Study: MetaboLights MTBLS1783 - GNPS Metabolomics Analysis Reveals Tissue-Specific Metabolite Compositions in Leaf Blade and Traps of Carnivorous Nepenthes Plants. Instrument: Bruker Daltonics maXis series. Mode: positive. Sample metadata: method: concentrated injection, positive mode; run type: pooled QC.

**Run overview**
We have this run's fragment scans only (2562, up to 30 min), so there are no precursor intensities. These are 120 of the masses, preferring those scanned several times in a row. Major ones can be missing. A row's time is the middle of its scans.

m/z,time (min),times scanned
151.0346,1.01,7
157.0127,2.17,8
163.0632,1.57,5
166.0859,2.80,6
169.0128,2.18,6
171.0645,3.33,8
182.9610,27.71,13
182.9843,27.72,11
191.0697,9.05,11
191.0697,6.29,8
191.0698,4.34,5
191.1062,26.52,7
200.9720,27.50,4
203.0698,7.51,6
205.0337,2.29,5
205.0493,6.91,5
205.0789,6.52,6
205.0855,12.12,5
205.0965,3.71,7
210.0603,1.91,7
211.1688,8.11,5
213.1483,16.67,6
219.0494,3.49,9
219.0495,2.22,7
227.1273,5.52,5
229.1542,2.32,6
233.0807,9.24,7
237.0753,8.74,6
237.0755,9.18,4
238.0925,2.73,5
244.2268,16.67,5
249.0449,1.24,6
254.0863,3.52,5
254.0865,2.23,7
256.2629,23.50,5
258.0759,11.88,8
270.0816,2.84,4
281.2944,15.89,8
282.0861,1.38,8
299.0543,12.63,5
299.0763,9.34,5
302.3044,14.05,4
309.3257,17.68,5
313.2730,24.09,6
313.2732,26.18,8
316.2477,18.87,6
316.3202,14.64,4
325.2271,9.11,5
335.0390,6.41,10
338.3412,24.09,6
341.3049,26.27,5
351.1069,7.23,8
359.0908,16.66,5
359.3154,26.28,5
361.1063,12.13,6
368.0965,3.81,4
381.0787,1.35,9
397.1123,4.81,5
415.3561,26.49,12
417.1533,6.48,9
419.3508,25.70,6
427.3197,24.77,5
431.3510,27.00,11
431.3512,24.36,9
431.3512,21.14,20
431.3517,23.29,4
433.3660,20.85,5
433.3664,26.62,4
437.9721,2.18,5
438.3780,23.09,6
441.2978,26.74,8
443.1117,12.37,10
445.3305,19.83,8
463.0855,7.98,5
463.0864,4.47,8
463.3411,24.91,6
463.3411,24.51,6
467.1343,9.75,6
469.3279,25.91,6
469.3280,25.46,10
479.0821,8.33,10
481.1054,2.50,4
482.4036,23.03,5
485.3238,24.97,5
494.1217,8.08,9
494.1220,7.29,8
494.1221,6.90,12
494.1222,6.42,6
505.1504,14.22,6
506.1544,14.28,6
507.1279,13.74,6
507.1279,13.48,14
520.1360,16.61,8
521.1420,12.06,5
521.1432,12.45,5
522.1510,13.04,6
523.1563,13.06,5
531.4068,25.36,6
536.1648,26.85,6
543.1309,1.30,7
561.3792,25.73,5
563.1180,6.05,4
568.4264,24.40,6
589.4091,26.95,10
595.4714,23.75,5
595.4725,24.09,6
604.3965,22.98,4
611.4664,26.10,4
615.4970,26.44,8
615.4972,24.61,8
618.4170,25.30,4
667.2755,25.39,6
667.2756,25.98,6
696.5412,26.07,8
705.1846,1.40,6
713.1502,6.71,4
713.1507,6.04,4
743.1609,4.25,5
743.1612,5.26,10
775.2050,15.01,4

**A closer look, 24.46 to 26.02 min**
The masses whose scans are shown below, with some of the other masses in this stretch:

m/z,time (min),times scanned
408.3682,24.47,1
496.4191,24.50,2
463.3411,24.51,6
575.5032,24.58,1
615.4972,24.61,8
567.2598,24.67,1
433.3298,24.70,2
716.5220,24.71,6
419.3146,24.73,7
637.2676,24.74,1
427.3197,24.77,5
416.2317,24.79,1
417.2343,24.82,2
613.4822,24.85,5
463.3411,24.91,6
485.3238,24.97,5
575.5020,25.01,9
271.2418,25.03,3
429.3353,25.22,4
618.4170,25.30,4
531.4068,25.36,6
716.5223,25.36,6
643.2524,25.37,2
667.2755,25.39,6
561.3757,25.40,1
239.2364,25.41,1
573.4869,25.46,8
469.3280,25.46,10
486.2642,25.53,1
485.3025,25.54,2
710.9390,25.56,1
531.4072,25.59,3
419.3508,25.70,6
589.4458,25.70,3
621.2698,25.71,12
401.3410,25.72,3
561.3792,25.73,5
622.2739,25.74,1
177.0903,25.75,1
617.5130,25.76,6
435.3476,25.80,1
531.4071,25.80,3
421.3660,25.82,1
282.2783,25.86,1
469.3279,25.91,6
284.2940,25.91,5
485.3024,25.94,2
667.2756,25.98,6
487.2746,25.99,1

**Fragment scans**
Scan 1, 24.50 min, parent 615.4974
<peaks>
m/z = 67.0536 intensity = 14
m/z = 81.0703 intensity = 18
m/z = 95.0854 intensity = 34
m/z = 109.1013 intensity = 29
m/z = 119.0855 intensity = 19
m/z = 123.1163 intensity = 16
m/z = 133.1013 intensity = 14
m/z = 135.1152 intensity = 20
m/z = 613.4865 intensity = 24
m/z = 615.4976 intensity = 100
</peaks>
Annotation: Best ion formula, uncertain: C39H67O5+. (p = 0.83).
Peaks:
- 67.0536 = C5H7+
- 81.0703 = C6H9+
- 95.0854 = C7H11+
- 109.1013 = C8H13+
- 119.0855 = C9H11+
- 123.1163 = C9H15+
- 133.1013 = C10H13+
- 615.4976 = precursor

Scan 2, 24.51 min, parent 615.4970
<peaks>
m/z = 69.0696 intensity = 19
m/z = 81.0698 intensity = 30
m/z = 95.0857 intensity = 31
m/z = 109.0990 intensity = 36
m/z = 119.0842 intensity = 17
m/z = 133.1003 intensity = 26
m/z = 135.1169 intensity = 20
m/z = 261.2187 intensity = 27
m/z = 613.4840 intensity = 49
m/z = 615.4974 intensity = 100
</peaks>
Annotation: The ion is C39H67O5+. (p = 0.92).
Peaks:
- 69.0696 = C5H9+
- 81.0698 = C6H9+
- 95.0857 = C7H11+
- 133.1003 = C10H13+
- 135.1169 = C10H15+
- 615.4974 = precursor

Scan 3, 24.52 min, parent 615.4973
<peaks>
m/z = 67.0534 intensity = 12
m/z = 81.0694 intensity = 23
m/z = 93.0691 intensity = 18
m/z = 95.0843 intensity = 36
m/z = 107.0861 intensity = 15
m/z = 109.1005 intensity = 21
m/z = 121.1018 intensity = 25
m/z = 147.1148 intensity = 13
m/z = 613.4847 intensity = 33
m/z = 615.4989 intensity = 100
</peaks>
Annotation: The ion is C39H67O5+. (p = 0.96).
Peaks:
- 67.0534 = C5H7+
- 81.0694 = C6H9+
- 93.0691 = C7H9+
- 107.0861 = C8H11+
- 109.1005 = C8H13+
- 121.1018 = C9H13+
- 615.4989 = precursor

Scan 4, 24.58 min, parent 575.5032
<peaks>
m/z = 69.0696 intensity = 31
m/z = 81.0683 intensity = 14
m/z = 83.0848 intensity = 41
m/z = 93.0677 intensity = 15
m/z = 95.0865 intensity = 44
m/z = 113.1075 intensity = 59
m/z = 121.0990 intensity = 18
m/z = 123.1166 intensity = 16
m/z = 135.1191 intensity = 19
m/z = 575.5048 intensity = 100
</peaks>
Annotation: Small ions: 123.1166 C9H15+, 113.1075 C6H13N2+, 83.0848 C6H11+, 69.0696 C5H9+. Formula: undetermined. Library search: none.

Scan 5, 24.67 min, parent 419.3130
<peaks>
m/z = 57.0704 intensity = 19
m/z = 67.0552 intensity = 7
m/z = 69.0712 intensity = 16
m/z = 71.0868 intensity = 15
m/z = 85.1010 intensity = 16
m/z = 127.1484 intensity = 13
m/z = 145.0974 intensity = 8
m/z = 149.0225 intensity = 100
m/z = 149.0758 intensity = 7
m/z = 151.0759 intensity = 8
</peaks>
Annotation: Best ion formula, uncertain: C26H43O4+. (p = 0.86).
Peaks:
- 57.0704 = C4H9+
- 85.1010 = C6H13+
- 127.1484 = C9H19+
- 149.0225 = C8H5O3+
- 151.0759 = C9H11O2+

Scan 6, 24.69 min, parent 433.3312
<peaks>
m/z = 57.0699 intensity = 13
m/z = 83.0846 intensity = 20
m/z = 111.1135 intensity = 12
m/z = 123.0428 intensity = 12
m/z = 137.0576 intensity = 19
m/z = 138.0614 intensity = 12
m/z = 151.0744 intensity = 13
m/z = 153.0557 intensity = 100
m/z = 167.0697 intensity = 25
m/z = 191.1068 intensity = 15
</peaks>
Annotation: Best ion formula, uncertain: C27H45O4+.

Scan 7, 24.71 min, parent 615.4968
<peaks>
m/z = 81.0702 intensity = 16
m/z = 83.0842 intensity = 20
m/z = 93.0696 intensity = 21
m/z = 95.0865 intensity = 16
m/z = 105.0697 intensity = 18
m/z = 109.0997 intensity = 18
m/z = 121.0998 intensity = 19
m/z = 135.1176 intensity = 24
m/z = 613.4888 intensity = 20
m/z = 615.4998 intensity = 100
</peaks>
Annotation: Best ion formula, uncertain: C39H67O5+.

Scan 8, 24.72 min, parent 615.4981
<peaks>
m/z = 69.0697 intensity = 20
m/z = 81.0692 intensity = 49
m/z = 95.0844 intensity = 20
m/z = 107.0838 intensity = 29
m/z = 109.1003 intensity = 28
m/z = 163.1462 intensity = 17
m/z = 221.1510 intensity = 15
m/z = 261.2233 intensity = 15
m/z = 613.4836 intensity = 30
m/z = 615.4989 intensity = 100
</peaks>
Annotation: Best ion formula, uncertain: C39H67O5+.

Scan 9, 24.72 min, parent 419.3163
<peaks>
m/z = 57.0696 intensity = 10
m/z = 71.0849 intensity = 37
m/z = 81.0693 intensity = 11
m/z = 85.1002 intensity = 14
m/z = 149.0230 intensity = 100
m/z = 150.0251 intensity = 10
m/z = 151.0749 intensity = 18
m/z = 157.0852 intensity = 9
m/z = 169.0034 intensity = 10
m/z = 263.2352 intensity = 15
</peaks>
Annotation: The ion is C26H43O4+. (p = 0.97). Class: Benzene and substituted derivatives. A better scan would help confirm this.
Peaks:
- 57.0696 = C4H9+
- 71.0849 = C5H11+
- 81.0693 = C6H9+
- 85.1002 = C6H13+
- 149.0230 = C8H5O3+
- 151.0749 = C9H11O2+
- 157.0852 = C8H13O3+
- 263.2352 = C18H31O+
Chance of each structure for C26H42O4 [M+H]+:
- Diisononyl phthalate, CC(C)CCCCCCOC(=O)c1ccccc1C(=O)OCCCCCCC(C)C (6%)
- Maxacalcitol, C=C1C(=CC=C2CCCC3(C)C2CCC3C(C)OCCC(C)(C)O)CC(O)CC1O (4%)
- bis(4,5-dimethylheptyl) benzene-1,2-dicarboxylate, CCC(C)C(C)CCCOC(=O)c1ccccc1C(=O)OCCCC(C)C(C)CC (4%)
- bis(4,5,5-trimethylhexyl) benzene-1,2-dicarboxylate, CC(CCCOC(=O)c1ccccc1C(=O)OCCCC(C)C(C)(C)C)C(C)(C)C (3%)
- other (83%)

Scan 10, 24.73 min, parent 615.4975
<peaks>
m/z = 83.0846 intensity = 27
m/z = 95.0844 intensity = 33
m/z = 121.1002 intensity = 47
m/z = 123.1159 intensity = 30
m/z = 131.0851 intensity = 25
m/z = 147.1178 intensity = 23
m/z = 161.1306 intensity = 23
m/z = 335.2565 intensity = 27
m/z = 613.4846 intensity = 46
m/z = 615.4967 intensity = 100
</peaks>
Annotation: Best ion formula, uncertain: C39H67O5+.

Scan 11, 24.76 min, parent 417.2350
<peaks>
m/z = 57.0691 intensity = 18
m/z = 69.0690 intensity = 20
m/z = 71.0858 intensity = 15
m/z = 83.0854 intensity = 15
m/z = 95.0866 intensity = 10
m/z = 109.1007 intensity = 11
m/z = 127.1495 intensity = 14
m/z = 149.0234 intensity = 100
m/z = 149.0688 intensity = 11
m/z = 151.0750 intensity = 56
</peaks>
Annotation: Small ions: 109.1007 C8H13+, 83.0854 C6H11+, 71.0858 C5H11+, 69.0690 C5H9+, 57.0691 C4H9+. Formula: undetermined. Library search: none.

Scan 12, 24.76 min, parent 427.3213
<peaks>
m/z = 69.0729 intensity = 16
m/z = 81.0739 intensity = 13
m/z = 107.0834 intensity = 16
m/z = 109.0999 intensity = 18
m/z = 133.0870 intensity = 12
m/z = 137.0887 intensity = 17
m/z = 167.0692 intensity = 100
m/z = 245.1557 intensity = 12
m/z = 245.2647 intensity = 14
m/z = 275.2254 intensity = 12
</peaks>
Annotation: The ion is C28H43O3+. A better scan would help confirm this.

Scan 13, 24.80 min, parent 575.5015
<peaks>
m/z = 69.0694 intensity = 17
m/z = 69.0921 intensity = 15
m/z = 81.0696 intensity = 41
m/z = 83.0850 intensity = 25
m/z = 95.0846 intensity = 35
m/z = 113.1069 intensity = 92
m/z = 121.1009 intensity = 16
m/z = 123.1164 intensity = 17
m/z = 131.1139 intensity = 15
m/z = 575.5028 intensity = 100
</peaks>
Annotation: Best ion formula, uncertain: C37H67O4+. This spectrum alone may not be enough to confirm it.

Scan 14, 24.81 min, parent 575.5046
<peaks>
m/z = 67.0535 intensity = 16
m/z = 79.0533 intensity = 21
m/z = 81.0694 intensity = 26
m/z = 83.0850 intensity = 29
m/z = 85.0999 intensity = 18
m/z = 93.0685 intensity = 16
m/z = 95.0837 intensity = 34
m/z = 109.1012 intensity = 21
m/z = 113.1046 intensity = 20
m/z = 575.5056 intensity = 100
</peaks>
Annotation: Best ion formula, uncertain: C37H67O4+. This spectrum alone may not be enough to confirm it.

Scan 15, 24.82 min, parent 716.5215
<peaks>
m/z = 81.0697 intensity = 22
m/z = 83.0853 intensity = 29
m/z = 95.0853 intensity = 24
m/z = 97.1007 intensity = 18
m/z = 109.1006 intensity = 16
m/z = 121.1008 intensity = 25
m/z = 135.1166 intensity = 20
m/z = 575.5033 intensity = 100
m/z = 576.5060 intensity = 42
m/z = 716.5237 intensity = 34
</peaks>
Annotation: The ion is C39H75NO8P+. (p = 0.98). Class: Glycerophospholipids.
Peaks:
- 81.0697 = C6H9+
- 83.0853 = C6H11+
- 95.0853 = C7H11+
- 97.1007 = C7H13+
- 109.1006 = C8H13+
- 121.1008 = C9H13+
- 135.1166 = C10H15+
- 575.5033 = C37H67O4+
- 716.5237 = precursor

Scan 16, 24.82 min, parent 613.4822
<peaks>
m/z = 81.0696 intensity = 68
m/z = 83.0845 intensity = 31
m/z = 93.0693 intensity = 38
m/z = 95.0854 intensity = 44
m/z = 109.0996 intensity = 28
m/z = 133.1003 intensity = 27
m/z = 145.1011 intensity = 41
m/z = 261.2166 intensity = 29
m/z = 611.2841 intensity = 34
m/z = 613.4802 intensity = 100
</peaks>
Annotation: Best ion formula, uncertain: C39H65O5+.

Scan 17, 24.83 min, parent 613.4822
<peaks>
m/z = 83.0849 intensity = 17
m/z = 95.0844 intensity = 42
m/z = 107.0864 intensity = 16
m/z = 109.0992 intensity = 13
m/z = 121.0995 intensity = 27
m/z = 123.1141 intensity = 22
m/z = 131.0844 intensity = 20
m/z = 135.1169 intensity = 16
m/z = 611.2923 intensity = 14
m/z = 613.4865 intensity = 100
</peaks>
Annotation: Small ions: 135.1169 C10H15+, 83.0849 C6H11+. Formula: undetermined. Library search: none.

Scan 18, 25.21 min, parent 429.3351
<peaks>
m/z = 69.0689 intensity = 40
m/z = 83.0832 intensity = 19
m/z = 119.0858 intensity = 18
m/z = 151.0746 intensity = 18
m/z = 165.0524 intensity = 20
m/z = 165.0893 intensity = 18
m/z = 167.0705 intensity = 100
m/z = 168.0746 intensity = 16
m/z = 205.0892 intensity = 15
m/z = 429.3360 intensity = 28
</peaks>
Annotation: The ion is C28H45O3+. (p = 0.94).
Peaks:
- 69.0689 = C5H9+
- 119.0858 = C9H11+
- 151.0746 = C9H11O2+
- 167.0705 = C9H11O3+
- 429.3360 = precursor

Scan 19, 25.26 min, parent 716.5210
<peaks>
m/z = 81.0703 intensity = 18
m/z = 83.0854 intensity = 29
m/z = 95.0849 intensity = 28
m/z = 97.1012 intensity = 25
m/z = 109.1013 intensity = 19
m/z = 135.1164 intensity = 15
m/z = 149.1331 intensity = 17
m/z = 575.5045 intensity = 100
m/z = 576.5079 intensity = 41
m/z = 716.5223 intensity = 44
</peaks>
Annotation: The ion is C39H75NO8P+. (p = 1.00). Class: Glycerophospholipids.
Peaks:
- 81.0703 = C6H9+
- 83.0854 = C6H11+
- 95.0849 = C7H11+
- 97.1012 = C7H13+
- 109.1013 = C8H13+
- 135.1164 = C10H15+
- 149.1331 = C11H17+
- 575.5045 = C37H67O4+
- 716.5223 = precursor

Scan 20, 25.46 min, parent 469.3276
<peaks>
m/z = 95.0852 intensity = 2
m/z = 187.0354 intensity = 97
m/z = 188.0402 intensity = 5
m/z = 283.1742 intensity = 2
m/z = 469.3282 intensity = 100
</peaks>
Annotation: Best ion formula, uncertain: C30H45O4+. A better scan would help confirm this.

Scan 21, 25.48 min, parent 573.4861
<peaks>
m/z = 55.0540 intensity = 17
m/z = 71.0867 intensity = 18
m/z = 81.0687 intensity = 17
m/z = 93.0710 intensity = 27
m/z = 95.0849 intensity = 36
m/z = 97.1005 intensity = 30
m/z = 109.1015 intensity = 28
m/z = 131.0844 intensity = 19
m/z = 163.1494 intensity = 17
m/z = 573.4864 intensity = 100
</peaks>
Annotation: Best ion formula, uncertain: C37H65O4+.

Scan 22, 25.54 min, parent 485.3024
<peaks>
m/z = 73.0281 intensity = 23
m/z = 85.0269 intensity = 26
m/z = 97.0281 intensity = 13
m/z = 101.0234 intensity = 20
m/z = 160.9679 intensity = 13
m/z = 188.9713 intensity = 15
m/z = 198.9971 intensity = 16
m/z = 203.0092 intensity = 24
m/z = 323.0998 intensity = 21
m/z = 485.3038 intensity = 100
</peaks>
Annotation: Best ion formula, uncertain: C28H46KO4+. Another ion of the same compound would help confirm this.

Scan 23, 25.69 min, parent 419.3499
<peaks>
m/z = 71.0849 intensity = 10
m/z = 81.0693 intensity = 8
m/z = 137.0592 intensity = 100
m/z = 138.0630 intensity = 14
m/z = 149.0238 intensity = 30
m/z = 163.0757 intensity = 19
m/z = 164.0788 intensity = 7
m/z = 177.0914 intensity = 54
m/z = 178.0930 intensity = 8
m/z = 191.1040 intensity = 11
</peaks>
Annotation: Ion C27H47O3+, likely [M+H]+ of C27H46O3; structure open. (p = 0.85). Class: Prenol lipids.
Peaks:
- 71.0849 = C5H11+
- 81.0693 = C6H9+
- 137.0592 = C8H9O2+
- 163.0757 = C10H11O2+
- 177.0914 = C11H13O2+
Chance of each structure for C27H46O3 [M+H]+:
- Cc1cc(O)cc2c1OC(C)(CCCC(C)CCCC(C)CCCC(C)CO)CC2 (10%)
- other (90%)

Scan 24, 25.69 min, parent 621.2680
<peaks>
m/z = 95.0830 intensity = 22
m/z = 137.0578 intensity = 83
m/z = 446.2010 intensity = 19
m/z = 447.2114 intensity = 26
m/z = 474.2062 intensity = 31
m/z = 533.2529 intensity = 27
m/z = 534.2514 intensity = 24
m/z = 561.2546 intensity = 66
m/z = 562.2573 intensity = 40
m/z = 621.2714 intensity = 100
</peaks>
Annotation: Formula: undetermined. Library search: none.

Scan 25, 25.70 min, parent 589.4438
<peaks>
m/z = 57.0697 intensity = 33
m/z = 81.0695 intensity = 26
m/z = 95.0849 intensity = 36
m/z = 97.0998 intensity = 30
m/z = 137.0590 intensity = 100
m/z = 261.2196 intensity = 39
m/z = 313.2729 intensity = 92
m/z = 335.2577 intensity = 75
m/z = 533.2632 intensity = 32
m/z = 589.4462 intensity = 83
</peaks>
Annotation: Best ion formula, uncertain: C36H61O6+. A better scan would help confirm this. (p = 0.82).
Peaks:
- 57.0697 = C4H9+
- 81.0695 = C6H9+
- 95.0849 = C7H11+
- 137.0590 = C8H9O2+
- 261.2196 = C18H29O+
- 313.2729 = C19H37O3+
- 335.2577 = C21H35O3+
- 589.4462 = precursor

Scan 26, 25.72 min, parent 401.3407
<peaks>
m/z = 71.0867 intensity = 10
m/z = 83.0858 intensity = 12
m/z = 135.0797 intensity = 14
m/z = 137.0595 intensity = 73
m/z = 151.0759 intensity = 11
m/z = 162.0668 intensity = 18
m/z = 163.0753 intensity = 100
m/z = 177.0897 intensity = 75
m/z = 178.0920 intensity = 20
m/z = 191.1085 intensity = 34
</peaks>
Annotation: Appears at about the same time as scan 23, and the two masses fit one molecule, C27H46O3, as [M+H]+ there and [M+H-H2O]+ here. The ion is then C27H45O2+.
Peaks:
- 83.0858 = C6H11+
- 135.0797 = C9H11O+
- 137.0595 = C8H9O2+
- 151.0759 = C9H11O2+
- 162.0668 = C10H10O2+•
- 163.0753 = C10H11O2+
Chance of each structure for C27H44O2 [M+H]+:
- CC(C)=CCCC(C)CCCC(C)CCCC1(C)CCc2cc(O)cc(C)c2O1 (6%)
- CC(=CCCC(C)CCCC1(C)CCc2cc(O)cc(C)c2O1)CCCC(C)C (5%)
- other (89%)

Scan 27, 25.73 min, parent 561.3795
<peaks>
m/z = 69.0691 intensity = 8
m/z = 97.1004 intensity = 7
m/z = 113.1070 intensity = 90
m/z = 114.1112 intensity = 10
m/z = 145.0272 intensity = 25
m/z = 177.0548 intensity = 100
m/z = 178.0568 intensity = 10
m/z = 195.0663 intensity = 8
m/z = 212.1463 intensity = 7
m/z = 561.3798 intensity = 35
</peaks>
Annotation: [M+H]+ of C33H52O7; best candidate, uncertain: COc1cc(C=CC(=O)OCC2COC(=O)CCCCCCCCCCCCCCCCCCCO2)ccc1O. A better scan would help confirm this. (p = 0.69).
Peaks:
- 69.0691 = C5H9+
- 97.1004 = C7H13+
- 145.0272 = C9H5O2+
- 177.0548 = C10H9O3+
- 561.3798 = precursor
Chance of each structure for C33H52O7 [M+H]+:
- COc1cc(C=CC(=O)OCC2COC(=O)CCCCCCCCCCCCCCCCCCCO2)ccc1O (69%)
- other (31%)

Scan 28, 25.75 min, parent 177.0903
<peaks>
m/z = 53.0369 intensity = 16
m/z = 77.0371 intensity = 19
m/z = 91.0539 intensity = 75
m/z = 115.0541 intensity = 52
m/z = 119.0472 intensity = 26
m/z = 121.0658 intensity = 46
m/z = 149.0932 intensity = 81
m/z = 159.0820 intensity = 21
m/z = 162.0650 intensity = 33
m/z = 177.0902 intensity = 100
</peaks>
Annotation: The ion is C11H13O2+.

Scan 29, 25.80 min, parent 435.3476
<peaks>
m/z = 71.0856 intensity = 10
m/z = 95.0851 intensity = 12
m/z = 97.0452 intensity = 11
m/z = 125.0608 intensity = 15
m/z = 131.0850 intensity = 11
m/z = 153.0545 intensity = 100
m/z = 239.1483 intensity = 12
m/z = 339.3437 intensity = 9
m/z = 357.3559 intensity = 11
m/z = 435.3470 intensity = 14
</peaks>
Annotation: Best ion formula, uncertain: C27H47O4+. A better scan would help confirm this. (p = 0.90).
Peaks:
- 71.0856 = C5H11+
- 95.0851 = C7H11+
- 131.0850 = C10H11+
- 153.0545 = C8H9O3+
- 435.3470 = precursor

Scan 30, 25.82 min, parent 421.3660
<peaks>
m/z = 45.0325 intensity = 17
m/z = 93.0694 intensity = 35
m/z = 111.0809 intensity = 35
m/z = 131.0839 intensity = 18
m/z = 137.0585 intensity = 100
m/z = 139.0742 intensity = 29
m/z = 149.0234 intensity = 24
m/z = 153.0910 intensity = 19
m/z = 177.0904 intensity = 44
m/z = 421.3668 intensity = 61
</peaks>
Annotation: The ion is C27H49O3+. A better scan would help confirm this.

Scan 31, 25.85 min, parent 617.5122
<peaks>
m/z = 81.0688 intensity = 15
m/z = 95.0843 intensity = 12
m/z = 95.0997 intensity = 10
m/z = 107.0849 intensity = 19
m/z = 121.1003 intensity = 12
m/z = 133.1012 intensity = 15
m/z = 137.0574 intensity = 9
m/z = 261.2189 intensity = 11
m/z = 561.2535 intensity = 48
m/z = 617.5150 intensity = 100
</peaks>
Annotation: Best ion formula, uncertain: C39H69O5+.

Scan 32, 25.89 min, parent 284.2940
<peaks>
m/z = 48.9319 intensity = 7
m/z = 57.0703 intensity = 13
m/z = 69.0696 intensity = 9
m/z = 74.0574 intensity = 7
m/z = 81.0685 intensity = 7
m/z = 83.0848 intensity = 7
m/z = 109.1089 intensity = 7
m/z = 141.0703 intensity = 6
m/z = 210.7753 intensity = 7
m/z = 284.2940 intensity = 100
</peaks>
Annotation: The ion is C18H38NO+.

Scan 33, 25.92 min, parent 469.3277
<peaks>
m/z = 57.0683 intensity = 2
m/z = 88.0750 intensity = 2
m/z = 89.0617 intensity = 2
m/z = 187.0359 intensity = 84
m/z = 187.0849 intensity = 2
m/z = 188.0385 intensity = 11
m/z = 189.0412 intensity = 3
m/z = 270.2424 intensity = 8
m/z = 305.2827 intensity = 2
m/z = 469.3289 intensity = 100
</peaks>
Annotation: Best ion formula, uncertain: C28H46NaO4+. Another ion of the same compound would help confirm this. (p = 0.89).
Peaks:
- 187.0359 = C9H8NaO3+
- 469.3289 = precursor

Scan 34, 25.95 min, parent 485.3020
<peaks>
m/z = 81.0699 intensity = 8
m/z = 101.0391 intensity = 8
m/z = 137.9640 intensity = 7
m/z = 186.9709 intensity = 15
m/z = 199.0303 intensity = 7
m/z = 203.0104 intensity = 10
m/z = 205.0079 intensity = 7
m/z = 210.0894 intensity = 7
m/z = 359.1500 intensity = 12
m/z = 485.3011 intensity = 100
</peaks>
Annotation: Best ion formula, uncertain: C28H46KO4+. Another ion of the same compound would help confirm this.

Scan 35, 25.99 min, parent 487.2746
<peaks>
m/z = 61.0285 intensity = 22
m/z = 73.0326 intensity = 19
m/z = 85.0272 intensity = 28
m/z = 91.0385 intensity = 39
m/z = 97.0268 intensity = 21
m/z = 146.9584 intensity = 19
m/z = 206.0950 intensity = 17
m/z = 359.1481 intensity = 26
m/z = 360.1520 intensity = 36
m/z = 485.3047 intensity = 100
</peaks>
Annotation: Small ions: 91.0385 C3H7O3+, 61.0285 C2H5O2+. Formula: undetermined. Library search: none.

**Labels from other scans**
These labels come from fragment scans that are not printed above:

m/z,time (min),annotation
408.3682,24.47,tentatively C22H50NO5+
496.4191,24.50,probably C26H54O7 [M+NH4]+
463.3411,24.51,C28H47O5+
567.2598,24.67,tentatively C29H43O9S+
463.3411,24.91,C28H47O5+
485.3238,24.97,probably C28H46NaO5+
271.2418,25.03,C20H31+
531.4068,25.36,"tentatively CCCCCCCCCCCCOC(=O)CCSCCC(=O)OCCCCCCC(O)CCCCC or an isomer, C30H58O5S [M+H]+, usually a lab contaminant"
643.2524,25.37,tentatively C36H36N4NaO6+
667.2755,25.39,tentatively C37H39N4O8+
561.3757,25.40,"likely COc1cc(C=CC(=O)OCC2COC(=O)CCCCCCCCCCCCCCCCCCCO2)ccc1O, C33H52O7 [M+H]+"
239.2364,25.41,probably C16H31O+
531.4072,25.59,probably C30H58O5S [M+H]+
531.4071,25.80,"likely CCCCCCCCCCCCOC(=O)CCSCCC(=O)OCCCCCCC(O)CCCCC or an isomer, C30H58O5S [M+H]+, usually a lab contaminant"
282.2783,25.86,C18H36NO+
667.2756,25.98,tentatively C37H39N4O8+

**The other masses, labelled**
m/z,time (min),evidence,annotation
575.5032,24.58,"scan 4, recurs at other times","not assigned (perhaps background, or a peak's tail)"
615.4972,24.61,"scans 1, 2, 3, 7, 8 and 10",tentatively C39H67O5+
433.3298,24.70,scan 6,tentatively C27H45O4+
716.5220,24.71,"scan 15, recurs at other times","C39H75NO8P+ (perhaps background, or a peak's tail)"
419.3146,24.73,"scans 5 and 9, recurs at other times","tentatively C26H43O4+ (perhaps background, or a peak's tail)"
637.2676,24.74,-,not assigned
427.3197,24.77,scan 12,probably C28H43O3+
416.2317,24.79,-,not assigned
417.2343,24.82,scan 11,not assigned
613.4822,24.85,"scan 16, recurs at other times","tentatively C39H65O5+ (perhaps background, or a peak's tail)"
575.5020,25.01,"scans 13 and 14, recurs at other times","tentatively C37H67O4+ (perhaps background, or a peak's tail)"
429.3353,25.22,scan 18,C28H45O3+
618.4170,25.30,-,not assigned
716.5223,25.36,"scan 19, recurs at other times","C39H75NO8P+ (perhaps background, or a peak's tail)"
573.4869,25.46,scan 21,tentatively C37H65O4+
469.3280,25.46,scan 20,tentatively C30H45O4+
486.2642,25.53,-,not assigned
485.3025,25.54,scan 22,tentatively C28H46KO4+
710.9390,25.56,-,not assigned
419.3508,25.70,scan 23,probably C27H46O3 [M+H]+
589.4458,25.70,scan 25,tentatively C36H61O6+
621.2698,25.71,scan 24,not assigned
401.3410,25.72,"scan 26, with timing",probably [M+H-H2O]+ of the molecule that gives 419.3508 (C27H46O3)
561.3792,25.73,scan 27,"tentatively COc1cc(C=CC(=O)OCC2COC(=O)CCCCCCCCCCCCCCCCCCCO2)ccc1O, C33H52O7 [M+H]+"
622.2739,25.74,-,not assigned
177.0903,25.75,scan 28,probably C11H13O2+
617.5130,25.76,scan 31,tentatively C39H69O5+
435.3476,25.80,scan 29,tentatively C27H47O4+
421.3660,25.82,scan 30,probably C27H49O3+
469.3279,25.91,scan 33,tentatively C28H46NaO4+
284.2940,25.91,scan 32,probably C18H38NO+
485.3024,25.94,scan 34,tentatively C28H46KO4+
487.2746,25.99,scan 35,not assigned

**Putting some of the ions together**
- At 25.70 min, 2 masses probably come from one molecule, C27H46O3: 419.3508 [M+H]+ and 401.3410 [M+H-H2O]+.